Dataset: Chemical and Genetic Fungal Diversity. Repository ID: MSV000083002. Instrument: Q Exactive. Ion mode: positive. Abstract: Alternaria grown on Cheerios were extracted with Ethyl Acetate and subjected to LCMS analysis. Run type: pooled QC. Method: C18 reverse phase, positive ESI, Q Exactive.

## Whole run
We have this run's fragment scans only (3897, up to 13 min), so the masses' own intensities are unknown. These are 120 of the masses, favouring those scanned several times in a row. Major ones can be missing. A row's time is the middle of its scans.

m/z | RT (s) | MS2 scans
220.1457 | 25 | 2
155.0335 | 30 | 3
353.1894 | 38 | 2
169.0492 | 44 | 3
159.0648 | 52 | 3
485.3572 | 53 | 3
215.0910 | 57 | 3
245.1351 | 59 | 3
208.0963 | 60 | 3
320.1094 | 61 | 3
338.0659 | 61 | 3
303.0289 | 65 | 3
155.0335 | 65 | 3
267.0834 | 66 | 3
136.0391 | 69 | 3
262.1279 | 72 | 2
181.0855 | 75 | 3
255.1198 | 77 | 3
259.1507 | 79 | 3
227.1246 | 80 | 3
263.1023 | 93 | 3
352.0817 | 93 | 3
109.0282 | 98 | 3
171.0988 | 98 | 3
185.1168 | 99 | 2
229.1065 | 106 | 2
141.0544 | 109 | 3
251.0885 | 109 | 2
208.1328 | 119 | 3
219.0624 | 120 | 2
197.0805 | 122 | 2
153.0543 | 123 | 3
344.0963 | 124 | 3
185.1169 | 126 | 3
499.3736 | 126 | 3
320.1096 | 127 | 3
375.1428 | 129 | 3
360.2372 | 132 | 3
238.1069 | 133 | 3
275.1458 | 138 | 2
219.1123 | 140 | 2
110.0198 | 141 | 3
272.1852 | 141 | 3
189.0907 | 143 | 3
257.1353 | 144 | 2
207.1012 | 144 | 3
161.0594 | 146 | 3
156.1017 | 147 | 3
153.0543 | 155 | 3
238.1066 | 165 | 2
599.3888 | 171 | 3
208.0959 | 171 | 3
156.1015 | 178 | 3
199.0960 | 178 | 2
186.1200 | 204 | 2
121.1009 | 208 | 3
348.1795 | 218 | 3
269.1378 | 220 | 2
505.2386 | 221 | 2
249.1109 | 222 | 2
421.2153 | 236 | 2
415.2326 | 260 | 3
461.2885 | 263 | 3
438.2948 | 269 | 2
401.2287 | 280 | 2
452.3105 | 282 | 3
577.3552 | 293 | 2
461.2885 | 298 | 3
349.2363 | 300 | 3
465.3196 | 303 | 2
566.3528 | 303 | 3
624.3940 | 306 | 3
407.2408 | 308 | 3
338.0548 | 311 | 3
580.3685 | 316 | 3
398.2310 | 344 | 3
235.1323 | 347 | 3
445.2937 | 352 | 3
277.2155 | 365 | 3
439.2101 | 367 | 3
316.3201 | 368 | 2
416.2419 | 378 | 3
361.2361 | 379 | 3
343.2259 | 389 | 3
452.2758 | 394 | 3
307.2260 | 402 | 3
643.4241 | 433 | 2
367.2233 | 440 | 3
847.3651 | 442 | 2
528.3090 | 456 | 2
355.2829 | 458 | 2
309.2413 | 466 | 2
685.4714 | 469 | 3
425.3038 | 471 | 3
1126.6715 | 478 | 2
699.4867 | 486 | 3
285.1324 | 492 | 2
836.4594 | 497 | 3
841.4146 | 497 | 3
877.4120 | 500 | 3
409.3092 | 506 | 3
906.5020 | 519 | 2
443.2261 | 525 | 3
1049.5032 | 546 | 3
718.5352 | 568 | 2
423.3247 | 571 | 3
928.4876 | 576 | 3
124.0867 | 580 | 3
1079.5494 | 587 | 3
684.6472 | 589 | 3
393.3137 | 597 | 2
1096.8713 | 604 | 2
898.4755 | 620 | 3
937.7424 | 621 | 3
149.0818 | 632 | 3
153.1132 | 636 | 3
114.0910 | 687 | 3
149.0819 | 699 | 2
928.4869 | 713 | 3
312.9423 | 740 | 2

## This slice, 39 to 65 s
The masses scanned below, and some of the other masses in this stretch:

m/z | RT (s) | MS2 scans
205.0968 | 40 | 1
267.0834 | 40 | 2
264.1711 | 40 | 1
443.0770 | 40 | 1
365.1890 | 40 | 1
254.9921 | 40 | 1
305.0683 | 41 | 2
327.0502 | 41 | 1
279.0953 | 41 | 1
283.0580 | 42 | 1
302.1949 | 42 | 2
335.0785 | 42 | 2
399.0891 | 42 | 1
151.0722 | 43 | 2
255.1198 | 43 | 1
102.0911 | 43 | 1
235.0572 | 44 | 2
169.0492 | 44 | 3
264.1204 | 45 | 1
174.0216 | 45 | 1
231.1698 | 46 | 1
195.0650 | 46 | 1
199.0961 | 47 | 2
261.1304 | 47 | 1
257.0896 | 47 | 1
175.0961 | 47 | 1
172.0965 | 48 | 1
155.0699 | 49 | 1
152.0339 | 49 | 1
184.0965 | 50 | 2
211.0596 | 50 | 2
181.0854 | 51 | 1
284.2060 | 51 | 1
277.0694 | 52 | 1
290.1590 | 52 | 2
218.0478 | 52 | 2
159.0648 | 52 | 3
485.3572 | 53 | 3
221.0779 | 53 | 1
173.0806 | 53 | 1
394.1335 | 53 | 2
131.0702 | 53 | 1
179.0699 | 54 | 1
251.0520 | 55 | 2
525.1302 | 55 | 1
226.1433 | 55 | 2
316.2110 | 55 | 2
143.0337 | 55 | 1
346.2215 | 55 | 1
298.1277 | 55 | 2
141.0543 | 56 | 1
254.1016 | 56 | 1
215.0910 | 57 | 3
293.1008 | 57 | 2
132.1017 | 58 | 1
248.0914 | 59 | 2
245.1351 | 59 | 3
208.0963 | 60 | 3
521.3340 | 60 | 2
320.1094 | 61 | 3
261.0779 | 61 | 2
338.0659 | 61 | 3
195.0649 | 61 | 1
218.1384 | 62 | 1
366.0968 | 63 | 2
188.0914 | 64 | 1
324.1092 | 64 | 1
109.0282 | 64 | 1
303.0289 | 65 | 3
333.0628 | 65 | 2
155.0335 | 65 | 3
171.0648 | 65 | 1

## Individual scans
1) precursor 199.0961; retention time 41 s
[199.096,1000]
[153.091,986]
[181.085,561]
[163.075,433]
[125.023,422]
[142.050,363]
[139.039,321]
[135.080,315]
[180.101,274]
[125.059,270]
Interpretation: Ion C10H15O4+, likely [M+H]+ of C10H14O4; structure open.
Assigned peaks: 125.023 = C6H5O3+ (loss of C4H10O); 125.059 = C7H9O2+ (loss of C3H6O2); 135.080 = C9H11O+ (loss of CH2O2 + H2O); 139.039 = C7H7O3+ (loss of C3H8O); 153.091 = C9H13O2+ (loss of CH2O2); 163.075 = C10H11O2+ (loss of 2 H2O); 181.085 = C10H13O3+ (loss of H2O); 199.096 = C10H15O4+ precursor

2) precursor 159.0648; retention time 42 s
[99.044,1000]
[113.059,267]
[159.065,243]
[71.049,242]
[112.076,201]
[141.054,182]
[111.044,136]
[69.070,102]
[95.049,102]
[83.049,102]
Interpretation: Composition C7H11O4+; not identified further.
Assigned peaks: 69.070 = C5H9+ (loss of C2H2O4); 71.049 = C4H7O+ (loss of C3H4O3); 83.049 = C5H7O+ (loss of C2H4O3); 95.049 = C6H7O+ (loss of CH2O2 + H2O); 99.044 = C5H7O2+ (loss of C2H4O2); 111.044 = C6H7O2+ (loss of CH4O2); 113.059 = C6H9O2+ (loss of CH2O2); 141.054 = C7H9O3+ (loss of H2O); 159.065 = C7H11O4+ precursor

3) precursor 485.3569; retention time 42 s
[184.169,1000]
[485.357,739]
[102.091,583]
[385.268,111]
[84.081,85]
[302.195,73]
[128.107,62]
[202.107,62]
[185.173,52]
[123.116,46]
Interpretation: Ion C26H49N2O6+, likely [M+H]+ of C26H48N2O6; structure open. Class: Piperidines.
Possible structures for C26H48N2O6 [M+H]+ (probability): CC1(C)CC(OC(=O)CCC(=O)OC2CC(C)(C)N(CCO)C(C)(C)C2)CC(C)(C)N1CCO (0.49); CCON1C(C)(C)CC(OC(=O)CCC(=O)OC2CC(C)(C)N(OCC)C(C)(C)C2)CC1(C)C (0.05); something else (0.46)
Assigned peaks: 84.081 = C5H10N+; 102.091 = C5H12NO+; 123.116 = C9H15+; 128.107 = C7H14NO+; 184.169 = C11H22NO+; 202.107 = C9H16NO4+; 302.195 = C15H28NO5+; 385.268 = C20H37N2O5+; 485.357 = C26H49N2O6+ precursor

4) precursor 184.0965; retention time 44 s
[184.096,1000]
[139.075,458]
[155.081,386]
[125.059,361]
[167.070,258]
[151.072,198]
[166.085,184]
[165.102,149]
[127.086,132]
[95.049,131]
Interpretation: Composition C9H14NO3+; not identified further.
Assigned peaks: 95.049 = C6H7O+ (loss of C3H7NO2); 125.059 = C7H9O2+ (loss of C2H5NO); 139.075 = C8H11O2+ (loss of CH3NO); 166.085 = C9H12NO2+ (loss of H2O); 167.070 = C9H11O3+ (loss of NH3); 184.096 = C9H14NO3+ precursor

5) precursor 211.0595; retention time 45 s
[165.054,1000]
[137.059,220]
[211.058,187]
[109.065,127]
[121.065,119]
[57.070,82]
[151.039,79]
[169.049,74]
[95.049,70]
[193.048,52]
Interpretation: Ion C10H11O5+, likely [M+H]+ of C10H10O5; structure open.
Assigned peaks: 95.049 = C6H7O+; 109.065 = C7H9O+; 121.065 = C8H9O+ (loss of C2H2O4); 137.059 = C8H9O2+ (loss of C2H2O3); 151.039 = C8H7O3+ (loss of C2H4O2); 165.054 = C9H9O3+ (loss of CH2O2); 169.049 = C8H9O4+ (loss of C2H2O); 193.048 = C10H9O4+ (loss of H2O); 211.058 = C10H11O5+ precursor

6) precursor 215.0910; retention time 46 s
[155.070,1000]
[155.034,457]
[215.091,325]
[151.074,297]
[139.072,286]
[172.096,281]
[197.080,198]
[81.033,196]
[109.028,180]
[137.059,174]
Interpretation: Ion C10H15O5+, likely [M+H]+ of C10H14O5; structure open.
Assigned peaks: 81.033 = C5H5O+; 109.028 = C6H5O2+; 137.059 = C8H9O2+ (loss of C2H6O3); 155.034 = C7H7O4+ (loss of C3H8O); 155.070 = C8H11O3+ (loss of C2H4O2); 197.080 = C10H13O4+ (loss of H2O); 215.091 = C10H15O5+ precursor

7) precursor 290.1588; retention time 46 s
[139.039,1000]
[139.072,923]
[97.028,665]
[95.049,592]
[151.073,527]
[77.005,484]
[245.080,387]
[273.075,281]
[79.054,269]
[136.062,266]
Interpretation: Ion formula probably C13H24NO6+. This spectrum alone may not be enough to confirm it.
Assigned peaks: 79.054 = C6H7+; 95.049 = C6H7O+; 97.028 = C5H5O2+; 139.039 = C7H7O3+

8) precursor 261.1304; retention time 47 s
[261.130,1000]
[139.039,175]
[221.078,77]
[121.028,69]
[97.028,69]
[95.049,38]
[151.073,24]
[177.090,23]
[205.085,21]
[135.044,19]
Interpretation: Ion formula probably C10H22NaO6+. Another ion of the same compound would help confirm this.

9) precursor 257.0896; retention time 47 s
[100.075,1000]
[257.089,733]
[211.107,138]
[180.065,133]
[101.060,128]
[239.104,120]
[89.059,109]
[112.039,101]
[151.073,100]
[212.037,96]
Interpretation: Small ions: 112.039 C5H6NO2+, 101.060 C5H9O2+, 100.075 C5H10NO+, 89.059 C4H9O2+. Formula: undetermined. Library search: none.

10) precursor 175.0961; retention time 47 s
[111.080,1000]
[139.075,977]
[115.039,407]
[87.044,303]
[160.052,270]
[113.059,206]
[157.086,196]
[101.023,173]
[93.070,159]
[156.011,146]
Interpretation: Formula only (level 4): C8H14O4, [M+H]+.
Assigned peaks: 87.044 = C4H7O2+ (loss of C4H8O2); 93.070 = C7H9+; 101.023 = C4H5O3+ (loss of C4H10O); 111.080 = C7H11O+ (loss of CH2O2 + H2O); 113.059 = C6H9O2+ (loss of C2H6O2); 115.039 = C5H7O3+ (loss of C3H8O); 139.075 = C8H11O2+ (loss of 2 H2O); 157.086 = C8H13O3+ (loss of H2O)

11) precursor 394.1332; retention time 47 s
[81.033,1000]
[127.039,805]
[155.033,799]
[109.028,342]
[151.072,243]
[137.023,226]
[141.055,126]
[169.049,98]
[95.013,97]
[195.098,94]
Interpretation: Ion C15H24NO11+, likely [M+NH4]+ of C15H20O11; structure open.
Assigned peaks: 81.033 = C5H5O+; 95.013 = C5H3O2+; 109.028 = C6H5O2+; 127.039 = C6H7O3+; 137.023 = C7H5O3+; 141.055 = C7H9O3+; 155.033 = C7H7O4+; 169.049 = C8H9O4+

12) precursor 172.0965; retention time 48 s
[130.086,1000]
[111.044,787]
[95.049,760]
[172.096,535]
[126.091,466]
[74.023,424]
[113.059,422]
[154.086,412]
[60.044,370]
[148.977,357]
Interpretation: Composition C8H14NO3+; not identified further.
Assigned peaks: 60.044 = C2H6NO+; 74.023 = C2H4NO2+ (loss of C6H10O); 95.049 = C6H7O+ (loss of C2H7NO2); 111.044 = C6H7O2+ (loss of C2H7NO); 113.059 = C6H9O2+ (loss of C2H5NO); 126.091 = C7H12NO+ (loss of CH2O2); 130.086 = C6H12NO2+ (loss of C2H2O); 154.086 = C8H12NO2+ (loss of H2O); 172.096 = C8H14NO3+ precursor

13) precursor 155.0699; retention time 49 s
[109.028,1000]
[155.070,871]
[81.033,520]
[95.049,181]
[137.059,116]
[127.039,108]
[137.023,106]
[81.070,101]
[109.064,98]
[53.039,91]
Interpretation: Composition C8H11O3+; not identified further.
Assigned peaks: 53.039 = C4H5+; 81.033 = C5H5O+ (loss of C3H6O2); 81.070 = C6H9+ (loss of C2H2O3); 95.049 = C6H7O+ (loss of C2H4O2); 109.028 = C6H5O2+ (loss of C2H6O); 109.064 = C7H9O+ (loss of CH2O2); 127.039 = C6H7O3+ (loss of C2H4); 137.059 = C8H9O2+ (loss of H2O); 155.070 = C8H11O3+ precursor

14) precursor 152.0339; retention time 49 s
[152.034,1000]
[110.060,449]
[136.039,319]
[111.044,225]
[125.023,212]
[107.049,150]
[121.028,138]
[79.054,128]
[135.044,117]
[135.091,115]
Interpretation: Losses from the precursor: HCN to 125.023. Small ions: 125.023 C6H5O3+. Formula: undetermined. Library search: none.

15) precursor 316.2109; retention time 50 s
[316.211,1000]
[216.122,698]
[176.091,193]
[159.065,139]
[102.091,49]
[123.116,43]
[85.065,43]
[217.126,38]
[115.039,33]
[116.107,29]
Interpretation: Tentatively COC(=O)CCC(=O)OCCN1C(C)(C)CC(O)CC1(C)C (C16H29NO5, [M+H]+).
Possible structures for C16H29NO5 [M+H]+ (probability): COC(=O)CCC(=O)OCCN1C(C)(C)CC(O)CC1(C)C (0.66); C=C(CC(=O)OC)OOCCN1C(C)(C)CC(O)CC1(C)C (0.06); COC(=O)CCC(=O)OCCN1C(C)(C)CCC(O)C1(C)C (0.03); something else (0.25)
Assigned peaks: 85.065 = C5H9O+; 102.091 = C5H12NO+; 115.039 = C5H7O3+; 116.107 = C6H14NO+; 123.116 = C9H15+; 159.065 = C7H11O4+; 176.091 = C7H14NO4+; 216.122 = C10H18NO4+; 316.211 = C16H30NO5+ precursor

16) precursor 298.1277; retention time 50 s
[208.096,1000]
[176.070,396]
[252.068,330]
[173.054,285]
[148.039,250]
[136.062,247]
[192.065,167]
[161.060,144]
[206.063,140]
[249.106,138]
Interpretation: Ion formula probably C14H20NO6+.
Possible structures for C14H19NO6 [M+H]+ (probability): Triticone E, CCC=C1C=CC(=O)C(O)C12C(=O)N(OC)C(C)(O)C2O (0.11); something else (0.89)
Assigned peaks: 148.039 = C8H6NO2+; 161.060 = C10H9O2+; 176.070 = C10H10NO2+; 192.065 = C10H10NO3+; 208.096 = C11H14NO3+ (loss of C3H6O3)

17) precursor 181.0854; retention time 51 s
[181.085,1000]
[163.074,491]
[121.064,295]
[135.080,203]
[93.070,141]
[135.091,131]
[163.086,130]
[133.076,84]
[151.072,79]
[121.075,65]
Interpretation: Elutes with scan 1, and the two masses fit one molecule, C10H14O4, as [M+H]+ there and [M+H-H2O]+ here. So this ion is probably C10H13O3+.
Assigned peaks: 93.070 = C7H9+ (loss of C3H4O3); 121.064 = C8H9O+ (loss of C2H4O2); 135.080 = C9H11O+ (loss of CH2O2); 163.074 = C10H11O2+ (loss of H2O); 181.085 = C10H13O3+ precursor

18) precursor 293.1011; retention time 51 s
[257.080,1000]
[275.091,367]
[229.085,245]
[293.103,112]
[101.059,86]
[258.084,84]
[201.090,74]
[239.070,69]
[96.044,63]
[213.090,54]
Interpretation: Tentative: Altenuene (C15H16O6, [M+H]+), COc1cc(O)c2c(c1)C1=CC(O)C(O)CC1(C)OC2=O, or a close isomer. Class: Organoheterocyclic compounds / Benzopyrans.
Assigned peaks: 201.090 = C13H13O2+ (loss of C2H4O4); 213.090 = C14H13O2+ (loss of CH4O4); 229.085 = C14H13O3+ (loss of CH2O2 + H2O); 239.070 = C15H11O3+ (loss of 3 H2O); 257.080 = C15H13O4+ (loss of 2 H2O); 275.091 = C15H15O5+ (loss of H2O); 293.103 = C15H17O6+ precursor

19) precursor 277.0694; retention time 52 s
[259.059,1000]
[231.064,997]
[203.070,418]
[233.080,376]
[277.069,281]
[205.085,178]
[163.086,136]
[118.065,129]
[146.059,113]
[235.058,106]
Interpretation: Ion C14H13O6+, likely [M+H]+ of C14H12O6; structure open.
Assigned peaks: 203.070 = C12H11O3+ (loss of C2H2O3); 205.085 = C12H13O3+ (loss of C2O3); 231.064 = C13H11O4+ (loss of CH2O2); 233.080 = C13H13O4+ (loss of CO2); 259.059 = C14H11O5+ (loss of H2O); 277.069 = C14H13O6+ precursor

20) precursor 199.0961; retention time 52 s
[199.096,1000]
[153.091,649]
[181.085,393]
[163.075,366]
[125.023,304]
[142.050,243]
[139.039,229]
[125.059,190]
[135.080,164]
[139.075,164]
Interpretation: Ion C10H15O4+, likely [M+H]+ of C10H14O4; structure open.
Assigned peaks: 125.023 = C6H5O3+ (loss of C4H10O); 125.059 = C7H9O2+ (loss of C3H6O2); 135.080 = C9H11O+ (loss of CH2O2 + H2O); 139.039 = C7H7O3+ (loss of C3H8O); 139.075 = C8H11O2+ (loss of C2H4O2); 153.091 = C9H13O2+ (loss of CH2O2); 163.075 = C10H11O2+ (loss of 2 H2O); 181.085 = C10H13O3+ (loss of H2O); 199.096 = C10H15O4+ precursor

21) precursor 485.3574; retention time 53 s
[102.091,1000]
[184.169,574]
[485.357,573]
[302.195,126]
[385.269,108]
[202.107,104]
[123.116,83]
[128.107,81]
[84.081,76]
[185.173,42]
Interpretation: Ion C26H49N2O6+, likely [M+H]+ of C26H48N2O6; structure open. Class: Piperidines.
Possible structures for C26H48N2O6 [M+H]+ (probability): CC1(C)CC(OC(=O)CCC(=O)OC2CC(C)(C)N(CCO)C(C)(C)C2)CC(C)(C)N1CCO (0.49); CCON1C(C)(C)CC(OC(=O)CCC(=O)OC2CC(C)(C)N(OCC)C(C)(C)C2)CC1(C)C (0.05); something else (0.46)
Assigned peaks: 84.081 = C5H10N+; 102.091 = C5H12NO+; 123.116 = C9H15+; 128.107 = C7H14NO+; 184.169 = C11H22NO+; 202.107 = C9H16NO4+; 302.195 = C15H28NO5+; 385.269 = C20H37N2O5+; 485.357 = C26H49N2O6+ precursor

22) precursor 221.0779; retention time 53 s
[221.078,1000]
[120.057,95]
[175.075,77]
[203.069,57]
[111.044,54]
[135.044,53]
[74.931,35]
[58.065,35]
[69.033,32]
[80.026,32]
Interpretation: Ion formula probably C10H14NaO4+. This scan alone may not settle the call.
Assigned peaks: 69.033 = C4H5O+; 80.026 = C5H4O+•; 111.044 = C6H7O2+; 120.057 = C8H8O+•; 135.044 = C8H7O2+; 221.078 = C10H14NaO4+ precursor

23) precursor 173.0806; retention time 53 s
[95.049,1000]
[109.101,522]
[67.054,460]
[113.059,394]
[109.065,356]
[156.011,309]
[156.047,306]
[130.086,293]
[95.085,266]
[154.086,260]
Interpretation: The ion is best explained as C8H13O4+.
Assigned peaks: 67.054 = C5H7+; 95.049 = C6H7O+ (loss of C2H6O3); 95.085 = C7H11+ (loss of CH2O4); 109.065 = C7H9O+ (loss of CH2O2 + H2O); 113.059 = C6H9O2+ (loss of C2H4O2)

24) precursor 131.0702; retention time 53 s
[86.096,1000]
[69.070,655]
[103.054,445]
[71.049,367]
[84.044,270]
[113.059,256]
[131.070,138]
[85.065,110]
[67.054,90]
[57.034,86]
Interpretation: Losses from the precursor: H2O to 113.059, CH2O2 to 85.065, C2H4O2 to 71.049. Small ions: 113.059 C6H9O2+, 85.065 C5H9O+, 84.044 C4H6NO+, 71.049 C4H7O+, 69.070 C5H9+, 67.054 C5H7+, 57.034 C3H5O+. Possible markers: 84.044 (glutamate or glutamine fragment). Formula: undetermined. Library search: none.

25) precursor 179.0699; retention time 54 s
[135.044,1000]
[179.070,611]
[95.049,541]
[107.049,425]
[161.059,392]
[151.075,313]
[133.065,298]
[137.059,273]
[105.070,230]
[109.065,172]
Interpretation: Composition C10H11O3+; not identified further.
Assigned peaks: 95.049 = C6H7O+ (loss of C4H4O2); 105.070 = C8H9+ (loss of C2H2O3); 107.049 = C7H7O+ (loss of C3H4O2); 109.065 = C7H9O+ (loss of C3H2O2); 133.065 = C9H9O+ (loss of CH2O2); 135.044 = C8H7O2+ (loss of C2H4O); 137.059 = C8H9O2+ (loss of C2H2O); 151.075 = C9H11O2+ (loss of CO); 161.059 = C10H9O2+ (loss of H2O); 179.070 = C10H11O3+ precursor

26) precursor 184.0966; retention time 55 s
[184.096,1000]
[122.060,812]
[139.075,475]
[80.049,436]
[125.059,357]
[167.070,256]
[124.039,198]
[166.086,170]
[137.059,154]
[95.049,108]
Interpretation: Ion C9H14NO3+, likely [M+H]+ of C9H13NO3; structure open.
Possible structures for C9H13NO3 [M+H]+ (probability): 3-Aipta, CC(=O)C1=C(O)C(C(C)C)NC1=O (0.18); something else (0.82)
Assigned peaks: 80.049 = C5H6N+; 95.049 = C6H7O+ (loss of C3H7NO2); 122.060 = C7H8NO+ (loss of C2H6O2); 124.039 = C6H6NO2+ (loss of C3H8O); 125.059 = C7H9O2+ (loss of C2H5NO); 137.059 = C8H9O2+ (loss of CH5NO); 139.075 = C8H11O2+ (loss of CH3NO); 166.086 = C9H12NO2+ (loss of H2O); 167.070 = C9H11O3+ (loss of NH3); 184.096 = C9H14NO3+ precursor

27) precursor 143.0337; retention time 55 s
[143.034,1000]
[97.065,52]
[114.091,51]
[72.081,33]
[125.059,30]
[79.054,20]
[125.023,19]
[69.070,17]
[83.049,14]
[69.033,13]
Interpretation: Losses from the precursor: H2O to 125.023, C2H2O3 to 69.033. Small ions: 125.023 C6H5O3+, 83.049 C5H7O+, 69.033 C4H5O+. Formula: undetermined. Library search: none.

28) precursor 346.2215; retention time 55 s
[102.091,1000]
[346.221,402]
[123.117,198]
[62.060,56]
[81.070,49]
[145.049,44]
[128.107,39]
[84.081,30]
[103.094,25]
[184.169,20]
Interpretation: Composition C17H32NO6+; not identified further.
Assigned peaks: 62.060 = C2H8NO+; 81.070 = C6H9+; 102.091 = C5H12NO+; 123.117 = C9H15+; 145.049 = C6H9O4+; 346.221 = C17H32NO6+ precursor

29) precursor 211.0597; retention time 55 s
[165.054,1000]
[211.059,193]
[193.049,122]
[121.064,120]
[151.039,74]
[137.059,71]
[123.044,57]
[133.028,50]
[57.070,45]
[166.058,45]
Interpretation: Ion C10H11O5+, likely [M+H]+ of C10H10O5; structure open.
Assigned peaks: 121.064 = C8H9O+ (loss of C2H2O4); 123.044 = C7H7O2+ (loss of C3H4O3); 133.028 = C8H5O2+ (loss of C2H6O3); 137.059 = C8H9O2+ (loss of C2H2O3); 151.039 = C8H7O3+ (loss of C2H4O2); 165.054 = C9H9O3+ (loss of CH2O2); 193.049 = C10H9O4+ (loss of H2O); 211.059 = C10H11O5+ precursor

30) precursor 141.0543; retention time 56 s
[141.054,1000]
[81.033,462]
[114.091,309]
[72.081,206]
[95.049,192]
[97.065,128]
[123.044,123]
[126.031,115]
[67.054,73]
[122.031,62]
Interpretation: Losses from the precursor: H2O to 123.044, CO2 to 97.065, CH2O2 to 95.049, C2H4O2 to 81.033. Small ions: 123.044 C7H7O2+, 97.065 C6H9O+, 95.049 C6H7O+, 81.033 C5H5O+, 67.054 C5H7+. Formula: undetermined. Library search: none.

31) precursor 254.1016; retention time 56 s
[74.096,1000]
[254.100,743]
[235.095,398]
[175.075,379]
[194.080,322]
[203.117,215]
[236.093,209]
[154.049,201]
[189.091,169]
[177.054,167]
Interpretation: Composition C12H16NO5+; not identified further.
Assigned peaks: 74.096 = C4H12N+; 154.049 = C7H8NO3+; 175.075 = C11H11O2+ (loss of CH5NO3); 177.054 = C10H9O3+ (loss of C2H7NO2); 194.080 = C10H12NO3+ (loss of C2H4O2); 254.100 = C12H16NO5+ precursor

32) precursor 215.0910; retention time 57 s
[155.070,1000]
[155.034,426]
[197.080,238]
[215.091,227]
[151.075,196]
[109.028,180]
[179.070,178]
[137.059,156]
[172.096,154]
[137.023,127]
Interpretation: Ion C10H15O5+, likely [M+H]+ of C10H14O5; structure open.
Assigned peaks: 109.028 = C6H5O2+; 137.023 = C7H5O3+; 137.059 = C8H9O2+ (loss of C2H6O3); 151.075 = C9H11O2+ (loss of CH2O2 + H2O); 155.034 = C7H7O4+ (loss of C3H8O); 155.070 = C8H11O3+ (loss of C2H4O2); 179.070 = C10H11O3+ (loss of 2 H2O); 197.080 = C10H13O4+ (loss of H2O); 215.091 = C10H15O5+ precursor

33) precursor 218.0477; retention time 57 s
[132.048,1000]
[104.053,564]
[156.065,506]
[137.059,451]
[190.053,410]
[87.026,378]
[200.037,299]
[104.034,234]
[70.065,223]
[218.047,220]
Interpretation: Ion C8H12NO4S+, likely [M+H]+ of C8H11NO4S; structure open.
Assigned peaks: 70.065 = C4H8N+; 87.026 = C4H7S+; 104.034 = C3H6NO3+; 104.053 = C4H10NS+; 132.048 = C5H10NOS+ (loss of C3H2O3); 137.059 = C8H9O2+ (loss of H3NO2S); 156.065 = C7H10NO3+ (loss of CH2OS); 190.053 = C7H12NO3S+ (loss of CO); 200.037 = C8H10NO3S+ (loss of H2O); 218.047 = C8H12NO4S+ precursor

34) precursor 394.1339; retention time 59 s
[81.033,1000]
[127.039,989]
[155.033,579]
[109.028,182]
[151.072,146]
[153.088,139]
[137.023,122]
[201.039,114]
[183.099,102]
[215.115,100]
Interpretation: Ion C15H24NO11+, likely [M+NH4]+ of C15H20O11; structure open.
Assigned peaks: 81.033 = C5H5O+; 109.028 = C6H5O2+; 127.039 = C6H7O3+; 137.023 = C7H5O3+; 155.033 = C7H7O4+; 201.039 = C8H9O6+

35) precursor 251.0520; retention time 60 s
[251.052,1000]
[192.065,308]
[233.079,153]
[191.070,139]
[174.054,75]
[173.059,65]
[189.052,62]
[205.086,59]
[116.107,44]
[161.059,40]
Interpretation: Ion C10H12NaO6+, likely [M+Na]+ of C10H12O6; structure open.

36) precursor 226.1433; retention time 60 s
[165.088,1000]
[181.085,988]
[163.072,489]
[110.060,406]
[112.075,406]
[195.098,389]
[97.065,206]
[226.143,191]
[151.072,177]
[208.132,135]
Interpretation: Ion C12H20NO3+, likely [M+H]+ of C12H19NO3; structure open.
Assigned peaks: 97.065 = C6H9O+; 110.060 = C6H8NO+; 112.075 = C6H10NO+; 181.085 = C10H13O3+ (loss of C2H7N); 208.132 = C12H18NO2+ (loss of H2O); 226.143 = C12H20NO3+ precursor

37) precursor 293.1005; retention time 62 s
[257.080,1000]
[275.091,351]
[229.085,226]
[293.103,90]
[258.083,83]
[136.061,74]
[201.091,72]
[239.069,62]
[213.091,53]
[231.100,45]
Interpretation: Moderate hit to Altenuene, OC1C=C2c3cc(OC)cc(O)c3C(=O)OC2(C)CC1O; C15H16O6 as [M+H]+. The formula is firmer than the structure.
Assigned peaks: 201.091 = C13H13O2+ (loss of C2H4O4); 213.091 = C14H13O2+ (loss of CH4O4); 229.085 = C14H13O3+ (loss of CH2O2 + H2O); 231.100 = C14H15O3+ (loss of CH2O3); 239.069 = C15H11O3+ (loss of 3 H2O); 257.080 = C15H13O4+ (loss of 2 H2O); 275.091 = C15H15O5+ (loss of H2O); 293.103 = C15H17O6+ precursor

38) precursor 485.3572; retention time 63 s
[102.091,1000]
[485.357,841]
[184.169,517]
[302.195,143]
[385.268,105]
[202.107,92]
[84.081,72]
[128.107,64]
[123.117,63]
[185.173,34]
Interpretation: Ion C26H49N2O6+, likely [M+H]+ of C26H48N2O6; structure open. Class: Piperidines.
Possible structures for C26H48N2O6 [M+H]+ (probability): CC1(C)CC(OC(=O)CCC(=O)OC2CC(C)(C)N(CCO)C(C)(C)C2)CC(C)(C)N1CCO (0.49); CCON1C(C)(C)CC(OC(=O)CCC(=O)OC2CC(C)(C)N(OCC)C(C)(C)C2)CC1(C)C (0.05); something else (0.46)
Assigned peaks: 84.081 = C5H10N+; 102.091 = C5H12NO+; 123.117 = C9H15+; 128.107 = C7H14NO+; 184.169 = C11H22NO+; 202.107 = C9H16NO4+; 302.195 = C15H28NO5+; 385.268 = C20H37N2O5+; 485.357 = C26H49N2O6+ precursor

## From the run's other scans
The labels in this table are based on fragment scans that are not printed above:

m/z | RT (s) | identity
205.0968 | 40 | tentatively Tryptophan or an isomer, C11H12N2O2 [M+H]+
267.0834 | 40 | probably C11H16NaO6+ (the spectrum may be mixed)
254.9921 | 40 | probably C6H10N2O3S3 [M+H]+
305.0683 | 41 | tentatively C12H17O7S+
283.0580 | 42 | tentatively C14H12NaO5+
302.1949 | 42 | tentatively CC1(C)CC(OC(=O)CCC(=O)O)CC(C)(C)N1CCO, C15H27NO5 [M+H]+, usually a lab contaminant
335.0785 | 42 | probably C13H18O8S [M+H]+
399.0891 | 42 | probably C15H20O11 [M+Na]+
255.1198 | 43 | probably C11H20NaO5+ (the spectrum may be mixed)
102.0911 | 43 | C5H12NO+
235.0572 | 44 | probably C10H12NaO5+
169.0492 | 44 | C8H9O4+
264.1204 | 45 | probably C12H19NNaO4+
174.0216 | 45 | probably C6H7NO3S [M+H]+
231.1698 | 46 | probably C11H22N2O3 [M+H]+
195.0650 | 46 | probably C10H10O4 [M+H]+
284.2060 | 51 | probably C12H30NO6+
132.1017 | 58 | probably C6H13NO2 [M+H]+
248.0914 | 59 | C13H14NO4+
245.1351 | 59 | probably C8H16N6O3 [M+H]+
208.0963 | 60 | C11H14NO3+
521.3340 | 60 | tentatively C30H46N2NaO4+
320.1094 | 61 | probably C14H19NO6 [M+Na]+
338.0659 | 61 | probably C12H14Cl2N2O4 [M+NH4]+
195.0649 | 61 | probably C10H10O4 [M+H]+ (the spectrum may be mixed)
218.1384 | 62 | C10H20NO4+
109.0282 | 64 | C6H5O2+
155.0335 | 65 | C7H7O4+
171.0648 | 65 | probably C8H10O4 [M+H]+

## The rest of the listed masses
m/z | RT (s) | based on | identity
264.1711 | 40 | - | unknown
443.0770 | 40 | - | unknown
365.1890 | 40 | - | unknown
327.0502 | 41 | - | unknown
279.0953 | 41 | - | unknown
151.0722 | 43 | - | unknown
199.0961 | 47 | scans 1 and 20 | probably C10H14O4 [M+H]+
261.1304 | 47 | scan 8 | tentatively C10H22NaO6+
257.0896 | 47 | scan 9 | unknown
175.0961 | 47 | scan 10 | probably C8H14O4 [M+H]+
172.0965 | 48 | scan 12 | C8H14NO3+
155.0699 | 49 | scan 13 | C8H11O3+
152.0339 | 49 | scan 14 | unknown
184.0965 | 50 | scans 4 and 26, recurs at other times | probably C9H13NO3 [M+H]+ (perhaps background, or a peak's tail)
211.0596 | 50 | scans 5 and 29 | probably C10H10O5 [M+H]+
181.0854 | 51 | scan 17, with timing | probably [M+H-H2O]+ of the molecule that gives 199.0961 (C10H14O4)
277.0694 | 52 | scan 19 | probably C14H12O6 [M+H]+
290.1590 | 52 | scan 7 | tentatively C13H24NO6+
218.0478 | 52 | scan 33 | probably C8H11NO4S [M+H]+
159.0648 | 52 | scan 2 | C7H11O4+
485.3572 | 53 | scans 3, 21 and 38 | probably C26H48N2O6 [M+H]+
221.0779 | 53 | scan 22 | tentatively C10H14NaO4+
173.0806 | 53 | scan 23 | C8H13O4+
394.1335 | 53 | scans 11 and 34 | probably C15H20O11 [M+NH4]+
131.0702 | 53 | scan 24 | unknown
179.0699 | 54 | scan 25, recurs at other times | C10H11O3+ (perhaps background, or a peak's tail)
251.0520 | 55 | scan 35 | probably C10H12O6 [M+Na]+
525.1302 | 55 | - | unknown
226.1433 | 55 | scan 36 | probably C12H19NO3 [M+H]+
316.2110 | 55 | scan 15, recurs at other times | tentatively COC(=O)CCC(=O)OCCN1C(C)(C)CC(O)CC1(C)C, C16H29NO5 [M+H]+, usually a lab contaminant (perhaps background, or a peak's tail)
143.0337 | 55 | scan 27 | unknown
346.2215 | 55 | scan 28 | C17H32NO6+
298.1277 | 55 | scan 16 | tentatively C14H20NO6+
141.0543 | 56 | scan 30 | unknown
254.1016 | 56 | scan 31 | C12H16NO5+
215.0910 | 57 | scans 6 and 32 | probably C10H14O5 [M+H]+
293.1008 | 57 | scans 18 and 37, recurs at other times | tentatively Altenuene or an isomer, C15H16O6 [M+H]+ (perhaps background, or a peak's tail)
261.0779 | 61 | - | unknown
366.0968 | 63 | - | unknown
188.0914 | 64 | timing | probably [M+NH4]+ of the molecule that gives 171.0648 (C8H10O4)
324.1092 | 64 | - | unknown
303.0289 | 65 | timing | probably [M+H-H2O]+ of the molecule that gives 338.0659 (C12H14Cl2N2O4)
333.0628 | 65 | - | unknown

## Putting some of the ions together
- At 47 s, 2 masses probably come from one molecule, C10H14O4: 199.0961 [M+H]+ and 181.0854 [M+H-H2O]+.
- At 61 s, 2 masses probably come from one molecule, C12H14Cl2N2O4: 338.0659 [M+NH4]+ and 303.0289 [M+H-H2O]+.
- At 65 s, 2 masses probably come from one molecule, C8H10O4: 171.0648 [M+H]+ and 188.0914 [M+NH4]+.